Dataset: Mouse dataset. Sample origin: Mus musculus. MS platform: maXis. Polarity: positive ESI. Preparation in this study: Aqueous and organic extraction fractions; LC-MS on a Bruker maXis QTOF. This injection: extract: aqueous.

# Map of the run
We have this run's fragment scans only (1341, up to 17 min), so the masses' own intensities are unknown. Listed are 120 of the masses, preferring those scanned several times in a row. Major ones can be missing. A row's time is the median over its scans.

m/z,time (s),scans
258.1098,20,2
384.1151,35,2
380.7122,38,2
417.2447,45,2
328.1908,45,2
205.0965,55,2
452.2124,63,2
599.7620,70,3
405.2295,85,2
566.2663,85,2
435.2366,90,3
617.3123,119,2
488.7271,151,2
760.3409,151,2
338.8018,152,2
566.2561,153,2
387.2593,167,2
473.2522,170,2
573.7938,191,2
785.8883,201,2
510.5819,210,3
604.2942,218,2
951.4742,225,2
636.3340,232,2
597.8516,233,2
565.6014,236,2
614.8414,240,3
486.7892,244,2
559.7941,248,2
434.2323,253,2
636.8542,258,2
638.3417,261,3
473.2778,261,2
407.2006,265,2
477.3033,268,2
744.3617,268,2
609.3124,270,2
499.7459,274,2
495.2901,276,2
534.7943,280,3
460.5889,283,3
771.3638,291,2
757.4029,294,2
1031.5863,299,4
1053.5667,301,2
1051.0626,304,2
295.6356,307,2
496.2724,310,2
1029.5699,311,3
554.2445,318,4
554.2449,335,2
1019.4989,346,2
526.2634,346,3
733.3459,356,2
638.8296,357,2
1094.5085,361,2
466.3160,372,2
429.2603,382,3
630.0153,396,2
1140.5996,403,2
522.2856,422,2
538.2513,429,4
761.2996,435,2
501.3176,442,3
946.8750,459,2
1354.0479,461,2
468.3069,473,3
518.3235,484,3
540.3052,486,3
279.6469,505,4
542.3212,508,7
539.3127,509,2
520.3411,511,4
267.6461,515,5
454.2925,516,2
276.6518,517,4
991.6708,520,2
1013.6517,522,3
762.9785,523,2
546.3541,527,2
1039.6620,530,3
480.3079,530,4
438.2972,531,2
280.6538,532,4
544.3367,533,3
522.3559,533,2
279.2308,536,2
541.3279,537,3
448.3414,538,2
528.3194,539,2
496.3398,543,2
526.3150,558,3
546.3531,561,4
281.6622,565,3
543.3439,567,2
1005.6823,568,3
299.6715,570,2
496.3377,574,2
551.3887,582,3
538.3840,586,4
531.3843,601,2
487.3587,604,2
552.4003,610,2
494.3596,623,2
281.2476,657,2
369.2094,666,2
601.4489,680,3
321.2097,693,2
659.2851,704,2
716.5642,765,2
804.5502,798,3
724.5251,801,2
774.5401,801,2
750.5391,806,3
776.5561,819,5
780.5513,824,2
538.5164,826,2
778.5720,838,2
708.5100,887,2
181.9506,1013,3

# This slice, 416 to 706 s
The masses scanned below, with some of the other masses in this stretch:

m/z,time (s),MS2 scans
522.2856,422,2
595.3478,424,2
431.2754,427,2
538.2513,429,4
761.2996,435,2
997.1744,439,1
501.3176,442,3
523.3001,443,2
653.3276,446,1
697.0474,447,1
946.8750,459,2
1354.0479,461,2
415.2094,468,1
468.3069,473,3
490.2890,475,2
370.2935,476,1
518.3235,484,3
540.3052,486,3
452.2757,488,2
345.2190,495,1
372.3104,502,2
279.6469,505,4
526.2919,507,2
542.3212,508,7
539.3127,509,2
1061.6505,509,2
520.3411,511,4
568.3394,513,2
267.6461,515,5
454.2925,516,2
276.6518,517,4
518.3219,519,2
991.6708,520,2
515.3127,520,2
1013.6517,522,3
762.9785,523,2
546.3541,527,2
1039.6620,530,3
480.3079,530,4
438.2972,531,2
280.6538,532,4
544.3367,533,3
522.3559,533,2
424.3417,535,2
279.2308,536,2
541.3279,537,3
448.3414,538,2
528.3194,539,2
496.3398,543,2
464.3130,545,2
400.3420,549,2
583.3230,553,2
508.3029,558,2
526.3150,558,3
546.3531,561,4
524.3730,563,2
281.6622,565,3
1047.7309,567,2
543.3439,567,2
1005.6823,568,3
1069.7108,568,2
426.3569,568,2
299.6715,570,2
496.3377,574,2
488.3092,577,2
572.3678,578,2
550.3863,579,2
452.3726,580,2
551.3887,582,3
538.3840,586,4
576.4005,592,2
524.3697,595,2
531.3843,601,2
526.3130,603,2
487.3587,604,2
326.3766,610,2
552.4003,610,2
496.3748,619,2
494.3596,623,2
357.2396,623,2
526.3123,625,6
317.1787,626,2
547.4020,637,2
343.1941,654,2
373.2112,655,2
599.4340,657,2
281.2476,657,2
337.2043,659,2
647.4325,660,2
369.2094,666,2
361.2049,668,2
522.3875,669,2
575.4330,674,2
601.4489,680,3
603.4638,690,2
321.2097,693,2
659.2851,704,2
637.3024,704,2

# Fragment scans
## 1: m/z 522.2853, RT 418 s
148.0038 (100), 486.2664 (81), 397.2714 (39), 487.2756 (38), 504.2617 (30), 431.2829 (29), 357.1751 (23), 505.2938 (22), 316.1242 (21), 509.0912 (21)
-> Best ion formula, uncertain: C26H45NNaO6S+. Likely class: Steroids and steroid derivatives.
Peak assignments: 357.1751 C18H29O5S+; 316.1242 C14H22NO5S+
Possible structures for C26H45NO6S [M+Na]+ (probability): Taurodeoxycholic acid, CC(CCC(=O)NCCS(=O)(=O)O)C1CCC2C3CCC4CC(O)CCC4(C)C3CC(O)C12C (11%); Taurochenodeoxycholic acid, CC(CCC(=O)NCCS(=O)(=O)O)C1CCC2C3C(O)CC4CC(O)CCC4(C)C3CCC12C (3%); none of these (86%)

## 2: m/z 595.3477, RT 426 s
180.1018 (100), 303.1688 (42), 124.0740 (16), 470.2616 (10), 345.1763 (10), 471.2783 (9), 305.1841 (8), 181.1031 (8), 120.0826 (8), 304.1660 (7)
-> Best ion formula, uncertain: C33H47N4O6+. Likely class: Tetrapyrroles and derivatives.
Peak assignments: 470.2616 C26H36N3O5+; 345.1763 C14H25N4O6+; 180.1018 C10H14NO2+

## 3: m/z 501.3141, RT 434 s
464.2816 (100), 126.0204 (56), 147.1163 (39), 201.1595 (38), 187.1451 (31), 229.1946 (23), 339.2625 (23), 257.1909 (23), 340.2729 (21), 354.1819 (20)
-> Tentative formulas, best first: C29H45N2O3S+, score 0.14. Neutral losses: C6H10O5 to 339.2625.

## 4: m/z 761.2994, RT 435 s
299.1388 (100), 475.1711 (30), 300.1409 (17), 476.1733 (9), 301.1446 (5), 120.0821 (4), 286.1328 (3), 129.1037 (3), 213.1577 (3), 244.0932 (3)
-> Tentatively Bilirubin glucuronide, C=CC1=C(C)C(=Cc2[nH]c(Cc3[nH]c(C=C4NC(=O)C(C)=C4C=C)c(C)c3CCC(=O)O)c(CCC(=O)OC3OC(C(=O)O)C(O)C(O)C3O)c2C)NC1=O or a related isomer (C39H44N4O12, [M+H]+). Likely class: Tetrapyrroles and derivatives.
Peak assignments: 299.1388 C17H19N2O3+
Possible structures for C39H44N4O12 [M+H]+ (probability): Bilirubin glucuronide, C=CC1=C(C)C(=Cc2[nH]c(Cc3[nH]c(C=C4NC(=O)C(C)=C4C=C)c(C)c3CCC(=O)O)c(CCC(=O)OC3OC(C(=O)O)C(O)C(O)C3O)c2C)NC1=O (23%); mono(glucosyluronic acid)bilirubin, C=CC1=C(C)C(=Cc2[nH]c(Cc3[nH]c(C=C4NC(=O)C(C)=C4C=C)c(C)c3CCC(=O)OC3OC(C(=O)O)C(O)C(O)C3O)c(CCC(=O)O)c2C)NC1=O (21%); C=CC1=C(C)C(=Cc2[nH]c(Cc3[nH]c(C=C4NC(=O)C(C)=C4C=C)c(C)c3CCC(=O)O)c(CCC(=O)OC3C(O)C(O)OC(C(=O)O)C3O)c2C)NC1=O (3%); C=CC1=C(C)C(=Cc2[nH]c(Cc3[nH]c(C=C4NC(=O)C(C)=C4C=C)c(C)c3CCC(=O)O)c(CCC(=O)OC3C(O)OC(C(=O)O)C(O)C3O)c2C)NC1=O (3%); none of these (50%)

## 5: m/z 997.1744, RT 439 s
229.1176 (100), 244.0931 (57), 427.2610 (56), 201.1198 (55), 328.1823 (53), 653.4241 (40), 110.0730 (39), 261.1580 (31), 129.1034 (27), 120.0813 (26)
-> Unassigned.

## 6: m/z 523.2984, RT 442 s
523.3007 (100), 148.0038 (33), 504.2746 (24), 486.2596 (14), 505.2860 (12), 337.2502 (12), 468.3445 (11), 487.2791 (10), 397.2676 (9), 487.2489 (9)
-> Neutral losses: H2O to 505.2860, 2 H2O to 487.2791.

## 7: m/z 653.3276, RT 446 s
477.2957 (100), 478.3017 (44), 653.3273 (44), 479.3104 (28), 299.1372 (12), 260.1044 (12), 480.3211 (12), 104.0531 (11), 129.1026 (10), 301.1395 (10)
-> Neutral losses: C6H8O6 to 477.2957.

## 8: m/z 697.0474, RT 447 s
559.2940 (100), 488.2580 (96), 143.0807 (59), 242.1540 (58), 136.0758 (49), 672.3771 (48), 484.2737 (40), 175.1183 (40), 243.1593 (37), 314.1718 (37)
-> No confident match or formula.

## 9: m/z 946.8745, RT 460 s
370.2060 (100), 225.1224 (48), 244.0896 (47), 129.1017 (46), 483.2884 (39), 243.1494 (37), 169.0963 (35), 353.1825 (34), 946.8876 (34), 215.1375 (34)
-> Best ion formula, uncertain: C60H116NO6+. A better scan would help confirm this. Much of the strong signal is not assigned to this ion.

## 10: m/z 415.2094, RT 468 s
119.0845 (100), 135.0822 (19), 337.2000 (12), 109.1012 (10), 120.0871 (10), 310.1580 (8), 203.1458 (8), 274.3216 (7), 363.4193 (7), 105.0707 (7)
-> Best ion formula, uncertain: C24H31O6+.
Peak assignments: 119.0845 C9H11+; 109.1012 C8H13+; 105.0707 C8H9+

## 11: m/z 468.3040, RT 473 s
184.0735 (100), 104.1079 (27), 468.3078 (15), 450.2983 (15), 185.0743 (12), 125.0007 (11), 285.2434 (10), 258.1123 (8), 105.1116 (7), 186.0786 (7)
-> The ion is C22H47NO7P+. A better scan would help confirm this.
Peak assignments: 468.3078 C22H47NO7P+ (precursor); 450.2983 C22H45NO6P+; 285.2434 C17H33O3+; 258.1123 C8H21NO6P+; 184.0735 C5H15NO4P+; 125.0007 C2H6O4P+; 104.1079 C5H14NO+

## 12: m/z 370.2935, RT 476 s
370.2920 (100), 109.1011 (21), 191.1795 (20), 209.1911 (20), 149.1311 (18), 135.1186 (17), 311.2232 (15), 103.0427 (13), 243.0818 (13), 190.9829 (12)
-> Best ion formula, uncertain: C21H40NO4+. Much of the strong signal is not assigned to this ion.

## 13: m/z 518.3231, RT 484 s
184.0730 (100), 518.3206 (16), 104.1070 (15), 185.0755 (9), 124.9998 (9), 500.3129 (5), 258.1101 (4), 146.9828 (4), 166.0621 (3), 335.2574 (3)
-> Likely formula C26H48NO7P ([M+H]+, ion C26H49NO7P+). Likely class: Glycerophospholipids.
Peak assignments: 518.3206 C26H49NO7P+ (precursor); 500.3129 C26H47NO6P+; 184.0730 C5H15NO4P+; 124.9998 C2H6O4P+; 104.1070 C5H14NO+

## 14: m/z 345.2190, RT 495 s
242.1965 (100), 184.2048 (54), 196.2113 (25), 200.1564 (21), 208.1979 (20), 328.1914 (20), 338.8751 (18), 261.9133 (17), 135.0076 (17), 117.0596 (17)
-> Tentative formulas, best first: C20H29N2O3+, score 0.17. Neutral losses: NH3 to 328.1914.

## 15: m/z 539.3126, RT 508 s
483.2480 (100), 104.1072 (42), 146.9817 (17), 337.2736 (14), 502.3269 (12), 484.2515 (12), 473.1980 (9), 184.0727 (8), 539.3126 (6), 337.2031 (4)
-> Neutral losses: C4H8 to 483.2480. Small ions: 104.1072 C5H14NO+. Commonly read as 104.1072 (choline), though other structures fit.

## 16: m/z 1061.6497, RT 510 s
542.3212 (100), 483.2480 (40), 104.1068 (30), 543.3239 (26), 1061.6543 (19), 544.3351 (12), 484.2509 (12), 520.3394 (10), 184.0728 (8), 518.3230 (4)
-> The ion is C52H100N2NaO14P2+. This ion alone may not settle the call. Much of the strong signal is not assigned to this ion.

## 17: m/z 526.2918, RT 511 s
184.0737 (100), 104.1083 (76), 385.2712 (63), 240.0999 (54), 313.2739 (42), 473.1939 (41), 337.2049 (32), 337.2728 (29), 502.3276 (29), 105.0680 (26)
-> The ion is C27H45NO7P+. A better scan would help confirm this.
Peak assignments: 337.2728 C21H37O3+; 313.2739 C19H37O3+; 104.1083 C5H14NO+

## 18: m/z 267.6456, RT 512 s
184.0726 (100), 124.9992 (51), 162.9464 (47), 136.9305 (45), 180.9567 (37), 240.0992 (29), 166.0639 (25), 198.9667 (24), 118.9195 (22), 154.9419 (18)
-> Reads as inorganic or metal-containing ion. A better scan would help confirm this.

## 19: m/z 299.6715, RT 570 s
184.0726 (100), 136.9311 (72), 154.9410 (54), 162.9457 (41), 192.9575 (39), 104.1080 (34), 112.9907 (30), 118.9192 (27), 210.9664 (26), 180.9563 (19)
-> Reads as inorganic or metal-containing ion.

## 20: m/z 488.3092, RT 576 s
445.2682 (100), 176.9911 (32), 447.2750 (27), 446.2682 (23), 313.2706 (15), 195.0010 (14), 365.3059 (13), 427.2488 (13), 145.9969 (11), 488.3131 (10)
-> A weak lead: LPE O-18:1, C23H48NO6P, [M+Na]+.
Peak assignments: 488.3131 C23H48NNaO6P+ (precursor); 446.2682 C20H42NNaO6P+; 445.2682 C21H43NaO6P+; 313.2706 C19H37O3+; 176.9911 C3H7NaO5P+; 145.9969 C2H6NNaO3P+

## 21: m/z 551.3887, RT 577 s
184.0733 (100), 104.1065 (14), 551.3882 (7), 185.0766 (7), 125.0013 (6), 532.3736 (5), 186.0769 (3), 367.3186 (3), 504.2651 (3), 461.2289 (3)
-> A weak lead: LPC 20:1, C28H56NO7P, [M+H]+. The selected precursor is its M+1 isotope peak.

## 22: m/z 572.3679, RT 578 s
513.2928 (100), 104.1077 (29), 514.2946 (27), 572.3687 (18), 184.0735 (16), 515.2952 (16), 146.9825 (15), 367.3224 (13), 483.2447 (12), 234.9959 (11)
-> A weak lead: LPC 20:1, C28H56NO7P, [M+Na]+.
Peak assignments: 513.2928 C25H47NaO7P+; 367.3224 C23H43O3+; 104.1077 C5H14NO+

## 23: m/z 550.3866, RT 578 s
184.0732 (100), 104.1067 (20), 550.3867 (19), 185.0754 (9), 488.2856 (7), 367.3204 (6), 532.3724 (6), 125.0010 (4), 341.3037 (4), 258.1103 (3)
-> Appears at about the same time as scan 22, and together they fit one molecule, C28H56NO7P, as [M+Na]+ there and [M+H]+ here. Lipid: LPC 20:1 (C28H56NO7P, [M+H]+). Double-bond position and branching are not determined.
Peak assignments: 550.3867 C28H57NO7P+ (precursor); 532.3724 C28H55NO6P+; 367.3204 C23H43O3+; 184.0732 C5H15NO4P+; 104.1067 C5H14NO+

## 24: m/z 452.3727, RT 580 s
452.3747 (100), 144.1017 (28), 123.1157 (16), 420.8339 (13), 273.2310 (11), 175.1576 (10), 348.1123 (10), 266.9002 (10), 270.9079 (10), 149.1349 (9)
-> Best ion formula, uncertain: C27H50NO4+.

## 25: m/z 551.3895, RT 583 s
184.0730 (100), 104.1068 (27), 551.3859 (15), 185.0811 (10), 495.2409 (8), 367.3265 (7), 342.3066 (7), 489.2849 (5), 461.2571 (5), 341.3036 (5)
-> Best ion formula, uncertain: C28H57NO7P+. The selected precursor is its M+1 isotope peak.

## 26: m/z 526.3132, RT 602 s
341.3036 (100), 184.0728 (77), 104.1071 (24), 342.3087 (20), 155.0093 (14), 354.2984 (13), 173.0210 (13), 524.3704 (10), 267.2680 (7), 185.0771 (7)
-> A weak lead: LPS 18:0, C24H48NO9P, [M+H]+.
Peak assignments: 354.2984 C21H40NO3+; 341.3036 C21H41O3+; 267.2680 C18H35O+; 184.0728 C5H15NO4P+; 173.0210 C3H10O6P+; 155.0093 C3H8O5P+; 104.1071 C5H14NO+

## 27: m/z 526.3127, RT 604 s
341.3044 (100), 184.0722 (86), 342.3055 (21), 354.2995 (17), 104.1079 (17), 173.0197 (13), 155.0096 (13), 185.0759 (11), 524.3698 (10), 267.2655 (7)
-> A weak lead: LPS 18:0, C24H48NO9P, [M+H]+.
Peak assignments: 354.2995 C21H40NO3+; 341.3044 C21H41O3+; 267.2655 C18H35O+; 184.0722 C5H15NO4P+; 173.0197 C3H10O6P+; 155.0096 C3H8O5P+; 104.1079 C5H14NO+

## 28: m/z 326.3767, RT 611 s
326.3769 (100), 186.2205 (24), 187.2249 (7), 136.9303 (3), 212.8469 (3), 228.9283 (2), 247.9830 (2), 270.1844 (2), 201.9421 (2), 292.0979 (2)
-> Tentatively Didecyl-dimethylammonium, CCCCCCCCCC[N+](C)(C)CCCCCCCCCC or a related isomer (C22H48N, [M]+). Likely class: Organonitrogen compounds.
Peak assignments: 326.3769 C22H48N+ (precursor); 186.2205 C12H28N+

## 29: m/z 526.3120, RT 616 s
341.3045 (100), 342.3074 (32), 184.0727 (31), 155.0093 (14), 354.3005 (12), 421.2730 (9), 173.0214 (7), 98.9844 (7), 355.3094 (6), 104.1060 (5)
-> A weak lead: LPS 18:0, C24H48NO9P, [M+H]+.
Peak assignments: 421.2730 C21H42O6P+; 354.3005 C21H40NO3+; 341.3045 C21H41O3+; 184.0727 C5H15NO4P+; 155.0093 C3H8O5P+; 104.1060 C5H14NO+; 98.9844 H4O4P+

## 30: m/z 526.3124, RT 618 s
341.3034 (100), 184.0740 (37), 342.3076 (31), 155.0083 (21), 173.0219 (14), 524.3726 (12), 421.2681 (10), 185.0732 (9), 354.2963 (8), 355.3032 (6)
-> A weak lead: LPS 18:0, C24H48NO9P, [M+H]+.
Peak assignments: 421.2681 C21H42O6P+; 354.2963 C21H40NO3+; 341.3034 C21H41O3+

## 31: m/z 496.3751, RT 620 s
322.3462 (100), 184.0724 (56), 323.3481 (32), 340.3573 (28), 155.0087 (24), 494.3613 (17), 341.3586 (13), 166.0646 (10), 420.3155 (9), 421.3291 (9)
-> Best ion formula, uncertain: C25H55NO6P+. Likely class: Glycerophospholipids.
Peak assignments: 340.3573 C22H46NO+; 322.3462 C22H44N+; 184.0724 C5H15NO4P+; 155.0087 C3H8O5P+

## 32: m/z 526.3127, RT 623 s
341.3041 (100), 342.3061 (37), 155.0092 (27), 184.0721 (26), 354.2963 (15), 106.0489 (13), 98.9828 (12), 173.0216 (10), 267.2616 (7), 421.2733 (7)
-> A weak lead: LPS 18:0, C24H48NO9P, [M+H]+.
Peak assignments: 421.2733 C21H42O6P+; 354.2963 C21H40NO3+; 341.3041 C21H41O3+; 184.0721 C5H15NO4P+; 155.0092 C3H8O5P+; 106.0489 C3H8NO3+; 98.9828 H4O4P+

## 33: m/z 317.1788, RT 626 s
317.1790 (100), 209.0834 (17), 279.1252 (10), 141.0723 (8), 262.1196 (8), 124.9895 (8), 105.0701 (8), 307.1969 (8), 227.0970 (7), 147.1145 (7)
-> Small ions: 105.0701 C8H9+.

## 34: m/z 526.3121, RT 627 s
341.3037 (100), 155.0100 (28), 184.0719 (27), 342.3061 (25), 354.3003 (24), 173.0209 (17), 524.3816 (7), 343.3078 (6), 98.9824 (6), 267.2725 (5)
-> A weak lead: LPS 18:0, C24H48NO9P, [M+H]+.
Peak assignments: 354.3003 C21H40NO3+; 341.3037 C21H41O3+; 184.0719 C5H15NO4P+; 173.0209 C3H10O6P+; 155.0100 C3H8O5P+; 98.9824 H4O4P+

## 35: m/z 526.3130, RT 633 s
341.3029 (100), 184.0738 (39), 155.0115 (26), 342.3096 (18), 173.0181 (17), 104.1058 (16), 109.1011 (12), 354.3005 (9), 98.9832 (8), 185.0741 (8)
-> A weak lead: LPS 18:0, C24H48NO9P, [M+H]+.
Peak assignments: 354.3005 C21H40NO3+; 341.3029 C21H41O3+; 109.1011 C8H13+; 104.1058 C5H14NO+; 98.9832 H4O4P+

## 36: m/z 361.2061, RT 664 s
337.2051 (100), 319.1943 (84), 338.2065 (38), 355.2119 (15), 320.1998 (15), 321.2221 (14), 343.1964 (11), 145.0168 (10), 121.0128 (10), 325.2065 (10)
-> Neutral losses: H2O to 343.1964, C2H2O to 319.1943.

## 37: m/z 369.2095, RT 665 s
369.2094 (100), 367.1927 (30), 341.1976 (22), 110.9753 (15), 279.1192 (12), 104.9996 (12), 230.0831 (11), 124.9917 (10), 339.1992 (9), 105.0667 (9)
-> Neutral losses: CH2O to 339.1992.

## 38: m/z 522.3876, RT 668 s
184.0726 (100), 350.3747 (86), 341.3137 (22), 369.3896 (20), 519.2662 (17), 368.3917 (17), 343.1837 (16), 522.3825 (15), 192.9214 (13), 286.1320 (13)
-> The ion is C27H57NO6P+. A better scan would help confirm this.

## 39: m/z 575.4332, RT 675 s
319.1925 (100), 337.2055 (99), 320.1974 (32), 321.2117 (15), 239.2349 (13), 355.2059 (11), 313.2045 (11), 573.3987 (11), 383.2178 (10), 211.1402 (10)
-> Best ion formula, uncertain: C35H59O6+. A better scan would help confirm this. Much of the strong signal is not assigned to this ion.

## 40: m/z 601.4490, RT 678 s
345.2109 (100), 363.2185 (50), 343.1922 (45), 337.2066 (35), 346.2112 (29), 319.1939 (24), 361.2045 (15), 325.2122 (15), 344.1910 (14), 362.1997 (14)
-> No annotation.

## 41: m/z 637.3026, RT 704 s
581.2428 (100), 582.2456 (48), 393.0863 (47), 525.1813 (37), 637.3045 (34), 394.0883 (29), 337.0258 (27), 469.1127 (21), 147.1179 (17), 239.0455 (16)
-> Best ion formula, uncertain: C23H46N6NaO13+. A better scan would help confirm this.
Peak assignments: 637.3045 C23H46N6NaO13+ (precursor); 581.2428 C19H38N6NaO13+; 525.1813 C15H30N6NaO13+; 469.1127 C11H22N6NaO13+; 147.1179 C11H15+
Possible structures for C23H46N6O13 [M+Na]+ (probability): Neomycin, NCC1OC(OC2C(CO)OC(OC3C(O)C(N)CC(N)C3OC3OC(CN)C(O)C(O)C3N)C2O)C(N)C(O)C1O (19%); none of these (81%)

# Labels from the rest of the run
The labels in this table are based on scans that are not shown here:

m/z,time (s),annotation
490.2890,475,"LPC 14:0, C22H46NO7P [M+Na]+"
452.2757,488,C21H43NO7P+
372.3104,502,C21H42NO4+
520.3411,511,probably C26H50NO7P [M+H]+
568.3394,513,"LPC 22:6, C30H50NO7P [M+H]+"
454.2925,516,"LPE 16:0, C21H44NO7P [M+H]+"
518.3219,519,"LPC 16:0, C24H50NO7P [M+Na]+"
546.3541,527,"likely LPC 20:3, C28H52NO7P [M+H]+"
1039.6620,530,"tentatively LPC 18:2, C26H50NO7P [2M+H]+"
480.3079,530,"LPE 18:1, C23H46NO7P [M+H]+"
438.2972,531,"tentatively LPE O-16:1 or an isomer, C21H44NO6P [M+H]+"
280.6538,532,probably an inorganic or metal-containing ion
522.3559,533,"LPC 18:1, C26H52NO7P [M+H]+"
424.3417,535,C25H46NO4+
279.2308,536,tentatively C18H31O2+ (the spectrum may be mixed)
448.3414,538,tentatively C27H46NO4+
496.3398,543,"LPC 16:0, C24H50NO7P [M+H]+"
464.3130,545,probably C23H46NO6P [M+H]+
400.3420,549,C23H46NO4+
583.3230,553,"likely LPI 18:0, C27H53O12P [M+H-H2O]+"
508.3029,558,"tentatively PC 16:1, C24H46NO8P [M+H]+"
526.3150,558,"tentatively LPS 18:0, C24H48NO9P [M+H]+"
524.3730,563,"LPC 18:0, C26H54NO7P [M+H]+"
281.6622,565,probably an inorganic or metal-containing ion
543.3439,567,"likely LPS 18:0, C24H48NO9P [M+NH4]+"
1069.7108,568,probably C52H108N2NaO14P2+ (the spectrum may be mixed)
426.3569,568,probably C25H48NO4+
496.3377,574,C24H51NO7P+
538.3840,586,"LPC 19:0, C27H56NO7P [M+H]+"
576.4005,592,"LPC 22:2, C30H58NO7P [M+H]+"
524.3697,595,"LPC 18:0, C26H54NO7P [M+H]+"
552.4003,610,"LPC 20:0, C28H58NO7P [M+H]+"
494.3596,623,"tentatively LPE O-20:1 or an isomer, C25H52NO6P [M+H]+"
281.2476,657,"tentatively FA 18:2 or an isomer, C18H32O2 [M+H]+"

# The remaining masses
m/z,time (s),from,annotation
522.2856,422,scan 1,tentatively C26H45NNaO6S+
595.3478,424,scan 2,tentatively C33H47N4O6+
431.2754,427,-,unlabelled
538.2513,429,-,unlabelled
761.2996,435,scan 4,"tentatively Bilirubin glucuronide or an isomer, C39H44N4O12 [M+H]+"
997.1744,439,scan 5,unlabelled
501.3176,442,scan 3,unlabelled
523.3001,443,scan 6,unlabelled
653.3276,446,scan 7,unlabelled
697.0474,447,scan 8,unlabelled
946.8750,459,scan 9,tentatively C60H116NO6+ (the spectrum may be mixed)
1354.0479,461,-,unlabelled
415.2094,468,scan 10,tentatively C24H31O6+
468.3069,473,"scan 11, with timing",probably [M+H]+ of the molecule that gives 490.2890 (LPC 14:0)
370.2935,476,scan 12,tentatively C21H40NO4+ (the spectrum may be mixed)
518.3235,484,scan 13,probably C26H48NO7P [M+H]+
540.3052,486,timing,probably [M+Na]+ of the molecule that gives 518.3235 (C26H48NO7P)
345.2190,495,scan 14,unlabelled
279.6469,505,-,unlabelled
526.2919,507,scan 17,probably C27H45NO7P+
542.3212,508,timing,probably [M+Na]+ of the molecule that gives 520.3411 (C26H50NO7P)
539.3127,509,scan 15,unlabelled
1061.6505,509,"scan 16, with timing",probably [2M+Na]+ of the molecule that gives 520.3411 (C26H50NO7P)
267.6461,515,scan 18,probably an inorganic or metal-containing ion
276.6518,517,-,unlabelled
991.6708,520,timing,probably [2M+H]+ of the molecule that gives 518.3219 (LPC 16:0)
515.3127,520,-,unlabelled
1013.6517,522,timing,probably [2M+Na]+ of the molecule that gives 518.3219 (LPC 16:0)
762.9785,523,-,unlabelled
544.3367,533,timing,probably [M+Na]+ of the molecule that gives 522.3559 (LPC 18:1)
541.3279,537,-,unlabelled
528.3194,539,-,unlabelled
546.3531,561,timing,probably [M+Na]+ of the molecule that gives 524.3730 (LPC 18:0)
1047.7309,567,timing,probably [2M+H]+ of the molecule that gives 524.3730 (LPC 18:0)
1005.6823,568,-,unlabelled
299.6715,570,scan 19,probably an inorganic or metal-containing ion
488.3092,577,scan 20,"tentatively LPE O-18:1, C23H48NO6P [M+Na]+"
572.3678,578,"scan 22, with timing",probably [M+Na]+ of the molecule that gives 550.3863 (LPC 20:1)
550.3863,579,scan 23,"LPC 20:1, C28H56NO7P [M+H]+"
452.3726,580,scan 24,tentatively C27H50NO4+
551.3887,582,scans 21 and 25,perhaps an isotope peak of C28H57NO7P+
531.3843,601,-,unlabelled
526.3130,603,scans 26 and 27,"tentatively LPS 18:0, C24H48NO9P [M+H]+"
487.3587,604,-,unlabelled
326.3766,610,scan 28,"tentatively Didecyl-dimethylammonium or an isomer, C22H48N [M]+, usually a lab contaminant"
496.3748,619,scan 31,tentatively C25H55NO6P+
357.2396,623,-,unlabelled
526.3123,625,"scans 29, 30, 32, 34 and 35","tentatively LPS 18:0, C24H48NO9P [M+H]+"
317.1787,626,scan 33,unlabelled
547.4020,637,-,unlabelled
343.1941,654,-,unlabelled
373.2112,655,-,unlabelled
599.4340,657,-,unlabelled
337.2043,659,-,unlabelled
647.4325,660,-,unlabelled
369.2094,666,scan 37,unlabelled
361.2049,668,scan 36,unlabelled
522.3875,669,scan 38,probably C27H57NO6P+
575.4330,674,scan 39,tentatively C35H59O6+ (the spectrum may be mixed)
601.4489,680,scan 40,unlabelled
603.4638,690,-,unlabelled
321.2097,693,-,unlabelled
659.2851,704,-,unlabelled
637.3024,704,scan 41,tentatively C23H46N6NaO13+

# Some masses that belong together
- At 475 s, 2 masses probably come from one molecule, LPC 14:0 (C22H46NO7P): 490.2890 [M+Na]+ and 468.3069 [M+H]+.
- At 484 s, 2 masses probably come from one molecule, C26H48NO7P: 518.3235 [M+H]+ and 540.3052 [M+Na]+.
- At 511 s, 3 masses probably come from one molecule, C26H50NO7P: 520.3411 [M+H]+, 542.3212 [M+Na]+ and 1061.6505 [2M+Na]+.
- At 519 s, 3 masses probably come from one molecule, LPC 16:0 (C24H50NO7P): 518.3219 [M+Na]+, 991.6708 [2M+H]+ and 1013.6517 [2M+Na]+.
- At 533 s, 2 masses probably come from one molecule, LPC 18:1 (C26H52NO7P): 522.3559 [M+H]+ and 544.3367 [M+Na]+.
- At 563 s, 3 masses probably come from one molecule, LPC 18:0 (C26H54NO7P): 524.3730 [M+H]+, 546.3531 [M+Na]+ and 1047.7309 [2M+H]+.
- At 579 s, 2 masses probably come from one molecule, LPC 20:1 (C28H56NO7P): 550.3863 [M+H]+ and 572.3678 [M+Na]+.